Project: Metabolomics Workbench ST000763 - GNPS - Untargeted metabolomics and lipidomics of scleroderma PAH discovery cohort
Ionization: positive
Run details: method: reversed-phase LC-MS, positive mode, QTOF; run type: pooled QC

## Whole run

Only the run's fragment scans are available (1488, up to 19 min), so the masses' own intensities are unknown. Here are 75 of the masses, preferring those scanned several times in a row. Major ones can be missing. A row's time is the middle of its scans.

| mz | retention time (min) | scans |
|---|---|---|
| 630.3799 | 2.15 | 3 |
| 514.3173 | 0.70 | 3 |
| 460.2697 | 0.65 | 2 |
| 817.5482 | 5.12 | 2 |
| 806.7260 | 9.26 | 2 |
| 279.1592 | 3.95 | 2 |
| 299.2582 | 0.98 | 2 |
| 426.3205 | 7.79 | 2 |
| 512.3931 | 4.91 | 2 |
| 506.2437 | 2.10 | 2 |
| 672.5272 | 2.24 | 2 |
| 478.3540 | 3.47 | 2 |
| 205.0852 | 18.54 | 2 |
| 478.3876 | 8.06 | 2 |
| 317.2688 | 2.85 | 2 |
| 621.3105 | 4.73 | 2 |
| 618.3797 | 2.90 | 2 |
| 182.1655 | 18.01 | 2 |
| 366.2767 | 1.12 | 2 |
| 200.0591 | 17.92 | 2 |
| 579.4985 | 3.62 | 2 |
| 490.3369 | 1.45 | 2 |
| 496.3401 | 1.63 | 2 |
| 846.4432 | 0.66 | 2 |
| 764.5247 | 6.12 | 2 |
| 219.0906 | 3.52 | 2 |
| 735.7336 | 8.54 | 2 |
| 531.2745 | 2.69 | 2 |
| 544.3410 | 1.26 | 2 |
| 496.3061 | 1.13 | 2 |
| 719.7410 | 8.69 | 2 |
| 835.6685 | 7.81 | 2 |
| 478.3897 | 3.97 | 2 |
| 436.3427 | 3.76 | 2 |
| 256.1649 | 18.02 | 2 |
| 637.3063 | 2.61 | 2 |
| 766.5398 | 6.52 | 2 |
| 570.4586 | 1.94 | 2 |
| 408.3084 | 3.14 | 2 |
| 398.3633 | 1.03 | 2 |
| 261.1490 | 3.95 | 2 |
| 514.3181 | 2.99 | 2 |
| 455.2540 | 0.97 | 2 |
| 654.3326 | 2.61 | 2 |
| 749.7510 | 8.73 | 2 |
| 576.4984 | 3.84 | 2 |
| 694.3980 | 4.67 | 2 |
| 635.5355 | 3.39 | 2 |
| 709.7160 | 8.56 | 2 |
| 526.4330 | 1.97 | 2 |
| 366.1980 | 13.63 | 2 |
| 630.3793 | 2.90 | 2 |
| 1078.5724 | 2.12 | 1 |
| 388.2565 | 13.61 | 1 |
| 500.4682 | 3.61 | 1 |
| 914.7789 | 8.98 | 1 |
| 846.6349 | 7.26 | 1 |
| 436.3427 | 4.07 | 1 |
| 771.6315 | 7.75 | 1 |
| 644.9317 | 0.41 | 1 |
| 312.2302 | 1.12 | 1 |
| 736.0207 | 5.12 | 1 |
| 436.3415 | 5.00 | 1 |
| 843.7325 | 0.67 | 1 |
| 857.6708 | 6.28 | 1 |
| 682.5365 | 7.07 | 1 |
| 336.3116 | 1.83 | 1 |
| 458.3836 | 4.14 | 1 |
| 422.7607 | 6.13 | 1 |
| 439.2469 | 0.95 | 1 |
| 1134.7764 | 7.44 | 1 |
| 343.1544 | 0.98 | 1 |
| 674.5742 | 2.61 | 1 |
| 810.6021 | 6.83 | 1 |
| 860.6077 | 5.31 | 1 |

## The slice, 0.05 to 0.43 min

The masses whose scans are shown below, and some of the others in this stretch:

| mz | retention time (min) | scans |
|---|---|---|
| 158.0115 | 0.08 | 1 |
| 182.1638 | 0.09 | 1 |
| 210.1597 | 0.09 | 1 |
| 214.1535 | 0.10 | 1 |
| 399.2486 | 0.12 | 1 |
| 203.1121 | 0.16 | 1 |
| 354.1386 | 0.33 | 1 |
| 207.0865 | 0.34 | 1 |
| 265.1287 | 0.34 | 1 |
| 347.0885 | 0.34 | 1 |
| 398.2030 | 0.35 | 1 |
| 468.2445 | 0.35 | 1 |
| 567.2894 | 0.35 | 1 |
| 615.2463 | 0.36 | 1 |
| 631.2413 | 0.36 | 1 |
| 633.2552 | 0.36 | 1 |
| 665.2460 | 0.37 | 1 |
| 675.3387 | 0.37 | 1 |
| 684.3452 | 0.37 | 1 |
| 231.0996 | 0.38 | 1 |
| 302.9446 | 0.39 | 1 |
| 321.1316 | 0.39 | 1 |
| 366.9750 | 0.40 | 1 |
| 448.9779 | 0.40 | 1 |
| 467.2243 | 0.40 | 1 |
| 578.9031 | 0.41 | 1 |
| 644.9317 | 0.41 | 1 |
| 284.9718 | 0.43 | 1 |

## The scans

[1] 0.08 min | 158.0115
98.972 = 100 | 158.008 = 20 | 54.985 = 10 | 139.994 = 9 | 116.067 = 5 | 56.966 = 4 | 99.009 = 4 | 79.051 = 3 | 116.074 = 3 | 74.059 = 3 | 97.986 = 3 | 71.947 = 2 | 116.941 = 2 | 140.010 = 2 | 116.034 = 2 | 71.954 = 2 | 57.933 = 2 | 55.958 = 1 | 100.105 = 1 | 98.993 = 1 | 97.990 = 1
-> Likely inorganic or metal-containing ion. (p = 0.80)

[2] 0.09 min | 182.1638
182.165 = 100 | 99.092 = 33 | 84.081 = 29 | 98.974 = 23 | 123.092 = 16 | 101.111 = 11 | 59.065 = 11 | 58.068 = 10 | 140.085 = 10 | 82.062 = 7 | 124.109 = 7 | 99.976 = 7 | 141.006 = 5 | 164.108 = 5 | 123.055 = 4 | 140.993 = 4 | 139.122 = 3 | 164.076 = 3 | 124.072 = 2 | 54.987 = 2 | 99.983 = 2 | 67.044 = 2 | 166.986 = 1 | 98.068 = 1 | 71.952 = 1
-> Low-mass fragments fit 123.092 C7H11N2+, 84.081 C5H10N+. Commonly read as 84.081 (lysine or pipecolate immonium), though other structures fit.

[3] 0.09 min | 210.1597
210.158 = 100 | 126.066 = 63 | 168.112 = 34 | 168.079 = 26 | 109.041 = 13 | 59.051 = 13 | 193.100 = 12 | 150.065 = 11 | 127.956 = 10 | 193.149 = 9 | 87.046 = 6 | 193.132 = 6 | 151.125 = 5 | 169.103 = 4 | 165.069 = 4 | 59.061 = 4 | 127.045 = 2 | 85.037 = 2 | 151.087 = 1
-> Mass differences fit C3H6 to 168.112. Low-mass fragments fit 126.066 C5H8N3O+, 59.061 C2H7N2+.

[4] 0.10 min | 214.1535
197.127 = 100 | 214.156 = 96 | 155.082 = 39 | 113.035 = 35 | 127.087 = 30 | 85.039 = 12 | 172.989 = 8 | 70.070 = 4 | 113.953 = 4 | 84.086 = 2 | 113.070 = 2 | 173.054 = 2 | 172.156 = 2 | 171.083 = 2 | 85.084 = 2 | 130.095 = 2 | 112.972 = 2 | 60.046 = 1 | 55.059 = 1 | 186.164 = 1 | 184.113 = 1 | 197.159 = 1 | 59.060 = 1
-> Mass differences fit NH3 to 197.127. Low-mass fragments fit 113.035 C4H5N2O2+, 85.039 C3H5N2O+.

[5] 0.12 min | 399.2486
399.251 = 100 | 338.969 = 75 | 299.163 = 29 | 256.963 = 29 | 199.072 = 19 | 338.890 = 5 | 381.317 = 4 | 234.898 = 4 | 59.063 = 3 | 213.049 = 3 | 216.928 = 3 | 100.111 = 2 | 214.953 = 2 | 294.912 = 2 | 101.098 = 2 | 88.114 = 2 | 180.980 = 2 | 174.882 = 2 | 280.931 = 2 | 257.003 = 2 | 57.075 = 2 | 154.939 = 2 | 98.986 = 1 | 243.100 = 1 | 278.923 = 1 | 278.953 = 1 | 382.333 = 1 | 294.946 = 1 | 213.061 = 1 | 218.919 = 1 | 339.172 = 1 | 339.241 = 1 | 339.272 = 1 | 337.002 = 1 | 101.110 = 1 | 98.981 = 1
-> Best ion formula, uncertain: C18H40O7P+.

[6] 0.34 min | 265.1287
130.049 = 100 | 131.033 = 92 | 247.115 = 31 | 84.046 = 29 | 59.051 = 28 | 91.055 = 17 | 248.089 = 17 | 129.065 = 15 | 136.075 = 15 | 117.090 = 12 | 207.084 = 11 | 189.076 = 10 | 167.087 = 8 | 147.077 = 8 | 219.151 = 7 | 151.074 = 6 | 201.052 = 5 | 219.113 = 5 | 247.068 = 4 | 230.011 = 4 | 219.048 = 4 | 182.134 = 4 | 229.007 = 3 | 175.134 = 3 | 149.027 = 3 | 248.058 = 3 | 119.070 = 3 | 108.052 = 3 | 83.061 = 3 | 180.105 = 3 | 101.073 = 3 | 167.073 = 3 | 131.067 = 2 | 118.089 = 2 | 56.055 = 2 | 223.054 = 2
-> Low-mass fragments fit 147.077 C5H11N2O3+, 130.049 C5H8NO3+, 129.065 C5H9N2O2+.

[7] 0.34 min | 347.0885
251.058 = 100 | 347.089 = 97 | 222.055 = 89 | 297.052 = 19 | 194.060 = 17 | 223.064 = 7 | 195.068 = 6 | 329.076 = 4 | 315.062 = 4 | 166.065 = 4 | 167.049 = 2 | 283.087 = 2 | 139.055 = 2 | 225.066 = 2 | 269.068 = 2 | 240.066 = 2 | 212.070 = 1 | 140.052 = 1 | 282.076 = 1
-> [M+H]+ of C16H14N2O7; a weak lead is COC(=O)c1c(C)nc(CO)c(C(=O)O)c1-c1ccccc1[N+](=O)[O-] or something close to it. (p = 0.52). Likely class: Benzene and substituted derivatives.
Ranked candidates for C16H14N2O7 [M+H]+: COC(=O)c1c(C)nc(CO)c(C(=O)O)c1-c1ccccc1[N+](=O)[O-] 0.35; COC(=O)c1c(C)nc(CO)c(C(=O)O)c1-c1cccc([N+](=O)[O-])c1 (in silico) 0.04; something else 0.61
Peaks: m/z 194.060 C13H8NO+ loss of C3H7NO6; m/z 222.055 C14H8NO2+ loss of C2H7NO5; m/z 251.058 C15H9NO3+•; m/z 297.052 C15H9N2O5+; m/z 315.062 C15H11N2O6+ loss of CH4O; m/z 329.076 C16H13N2O6+ loss of H2O; m/z 347.089 C16H15N2O7+ (precursor)

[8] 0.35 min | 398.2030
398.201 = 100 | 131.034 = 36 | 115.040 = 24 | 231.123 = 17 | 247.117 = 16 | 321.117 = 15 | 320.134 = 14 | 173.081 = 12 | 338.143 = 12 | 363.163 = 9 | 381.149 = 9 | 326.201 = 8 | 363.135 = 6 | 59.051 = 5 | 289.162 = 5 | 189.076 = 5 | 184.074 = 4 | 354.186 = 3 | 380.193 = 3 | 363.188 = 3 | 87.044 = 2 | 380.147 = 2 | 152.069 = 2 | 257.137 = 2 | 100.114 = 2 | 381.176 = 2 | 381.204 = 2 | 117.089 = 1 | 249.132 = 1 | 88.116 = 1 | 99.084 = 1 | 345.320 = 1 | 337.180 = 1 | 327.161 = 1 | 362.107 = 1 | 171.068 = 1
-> Low-mass fragments fit 115.040 C5H7O3+, 87.044 C4H7O2+.

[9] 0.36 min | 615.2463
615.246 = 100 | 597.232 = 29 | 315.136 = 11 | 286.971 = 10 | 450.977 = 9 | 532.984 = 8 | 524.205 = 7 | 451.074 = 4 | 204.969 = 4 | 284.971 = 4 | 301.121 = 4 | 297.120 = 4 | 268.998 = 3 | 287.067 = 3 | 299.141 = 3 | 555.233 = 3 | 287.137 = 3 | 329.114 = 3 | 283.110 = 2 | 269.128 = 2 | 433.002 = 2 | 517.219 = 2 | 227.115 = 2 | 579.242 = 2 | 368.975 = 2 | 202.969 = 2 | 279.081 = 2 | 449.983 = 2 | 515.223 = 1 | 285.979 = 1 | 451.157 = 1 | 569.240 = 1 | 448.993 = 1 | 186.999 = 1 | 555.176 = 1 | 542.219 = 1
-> Likely formula C33H34N4O8 ([M+H]+, ion C33H35N4O8+).

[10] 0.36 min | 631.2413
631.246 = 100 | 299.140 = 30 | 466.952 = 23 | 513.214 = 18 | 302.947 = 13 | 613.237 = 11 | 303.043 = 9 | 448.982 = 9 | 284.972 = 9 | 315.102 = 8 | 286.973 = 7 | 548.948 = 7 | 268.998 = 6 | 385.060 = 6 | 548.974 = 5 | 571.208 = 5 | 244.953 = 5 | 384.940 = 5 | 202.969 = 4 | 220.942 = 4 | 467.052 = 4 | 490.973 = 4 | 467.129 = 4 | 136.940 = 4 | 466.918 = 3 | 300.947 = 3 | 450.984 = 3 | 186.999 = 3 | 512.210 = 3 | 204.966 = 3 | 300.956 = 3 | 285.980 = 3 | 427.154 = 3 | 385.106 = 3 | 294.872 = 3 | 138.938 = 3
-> Ion formula C33H35N4O9+; adduct and structure open. This scan alone may not settle the call.

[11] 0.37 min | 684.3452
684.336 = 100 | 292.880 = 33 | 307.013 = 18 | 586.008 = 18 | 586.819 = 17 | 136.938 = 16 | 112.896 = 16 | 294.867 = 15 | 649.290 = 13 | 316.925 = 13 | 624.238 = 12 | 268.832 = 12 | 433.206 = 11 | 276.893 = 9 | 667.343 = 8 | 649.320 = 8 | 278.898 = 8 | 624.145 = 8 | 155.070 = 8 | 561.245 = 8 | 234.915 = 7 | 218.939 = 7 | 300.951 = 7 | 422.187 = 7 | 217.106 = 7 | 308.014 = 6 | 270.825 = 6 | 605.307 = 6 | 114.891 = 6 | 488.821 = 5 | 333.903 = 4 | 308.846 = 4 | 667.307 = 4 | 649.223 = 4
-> Ion formula C30H54NO16+; adduct and structure open. This scan alone may not settle the call.

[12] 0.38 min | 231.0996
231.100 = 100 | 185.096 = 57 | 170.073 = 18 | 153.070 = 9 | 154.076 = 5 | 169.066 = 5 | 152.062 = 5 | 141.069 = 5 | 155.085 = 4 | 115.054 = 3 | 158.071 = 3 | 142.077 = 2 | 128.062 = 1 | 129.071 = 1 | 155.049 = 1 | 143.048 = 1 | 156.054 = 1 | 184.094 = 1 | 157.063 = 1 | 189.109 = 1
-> Low-mass fragments fit 155.085 C12H11+.

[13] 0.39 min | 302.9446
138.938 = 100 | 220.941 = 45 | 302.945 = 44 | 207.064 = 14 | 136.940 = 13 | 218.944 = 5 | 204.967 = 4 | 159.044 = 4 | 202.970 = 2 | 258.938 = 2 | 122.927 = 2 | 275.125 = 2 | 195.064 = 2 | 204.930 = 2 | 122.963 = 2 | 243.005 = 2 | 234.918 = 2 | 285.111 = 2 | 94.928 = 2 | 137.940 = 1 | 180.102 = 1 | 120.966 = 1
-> Likely inorganic or metal-containing ion. (p = 0.80)

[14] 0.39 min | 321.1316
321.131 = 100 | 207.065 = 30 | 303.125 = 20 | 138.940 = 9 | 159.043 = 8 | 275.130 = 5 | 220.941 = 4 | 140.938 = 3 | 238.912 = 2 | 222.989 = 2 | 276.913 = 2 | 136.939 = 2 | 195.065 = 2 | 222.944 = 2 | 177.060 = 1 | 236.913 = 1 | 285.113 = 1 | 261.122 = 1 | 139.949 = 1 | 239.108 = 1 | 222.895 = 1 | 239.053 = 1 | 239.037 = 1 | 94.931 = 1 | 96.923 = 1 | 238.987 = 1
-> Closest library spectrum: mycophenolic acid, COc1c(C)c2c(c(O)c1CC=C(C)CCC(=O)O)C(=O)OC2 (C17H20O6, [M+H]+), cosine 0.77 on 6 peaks; too weak to name it.

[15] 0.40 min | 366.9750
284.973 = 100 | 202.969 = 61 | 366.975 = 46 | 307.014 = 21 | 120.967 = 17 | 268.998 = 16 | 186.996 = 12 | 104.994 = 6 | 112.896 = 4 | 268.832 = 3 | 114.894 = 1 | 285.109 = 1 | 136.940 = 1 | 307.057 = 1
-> Likely inorganic or metal-containing ion. (p = 0.80)

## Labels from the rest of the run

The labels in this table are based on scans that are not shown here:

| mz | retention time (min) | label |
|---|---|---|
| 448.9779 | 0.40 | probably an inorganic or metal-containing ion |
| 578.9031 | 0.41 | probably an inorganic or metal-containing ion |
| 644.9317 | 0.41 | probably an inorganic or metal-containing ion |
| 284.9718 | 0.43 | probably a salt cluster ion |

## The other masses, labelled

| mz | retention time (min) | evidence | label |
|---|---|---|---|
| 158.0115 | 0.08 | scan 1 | probably an inorganic or metal-containing ion |
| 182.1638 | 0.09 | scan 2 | unknown |
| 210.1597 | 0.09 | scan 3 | unknown |
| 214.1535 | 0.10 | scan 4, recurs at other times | unknown (perhaps background, or a peak's tail) |
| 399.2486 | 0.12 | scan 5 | tentatively C18H40O7P+ |
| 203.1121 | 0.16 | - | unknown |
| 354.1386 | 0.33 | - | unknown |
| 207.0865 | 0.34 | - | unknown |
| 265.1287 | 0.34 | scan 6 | unknown |
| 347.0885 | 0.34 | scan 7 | tentatively COC(=O)c1c(C)nc(CO)c(C(=O)O)c1-c1ccccc1[N+](=O)[O-] or an isomer, C16H14N2O7 [M+H]+ |
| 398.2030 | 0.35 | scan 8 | unknown |
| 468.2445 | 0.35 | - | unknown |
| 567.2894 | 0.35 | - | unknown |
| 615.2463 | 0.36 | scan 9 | probably C33H34N4O8 [M+H]+ |
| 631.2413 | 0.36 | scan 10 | probably C33H35N4O9+ |
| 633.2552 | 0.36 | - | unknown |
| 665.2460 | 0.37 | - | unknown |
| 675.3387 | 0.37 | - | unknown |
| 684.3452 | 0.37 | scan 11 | probably C30H54NO16+ |
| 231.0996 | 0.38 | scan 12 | unknown |
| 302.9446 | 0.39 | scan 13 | probably an inorganic or metal-containing ion |
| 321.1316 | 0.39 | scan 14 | unknown |
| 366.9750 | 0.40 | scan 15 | probably an inorganic or metal-containing ion |
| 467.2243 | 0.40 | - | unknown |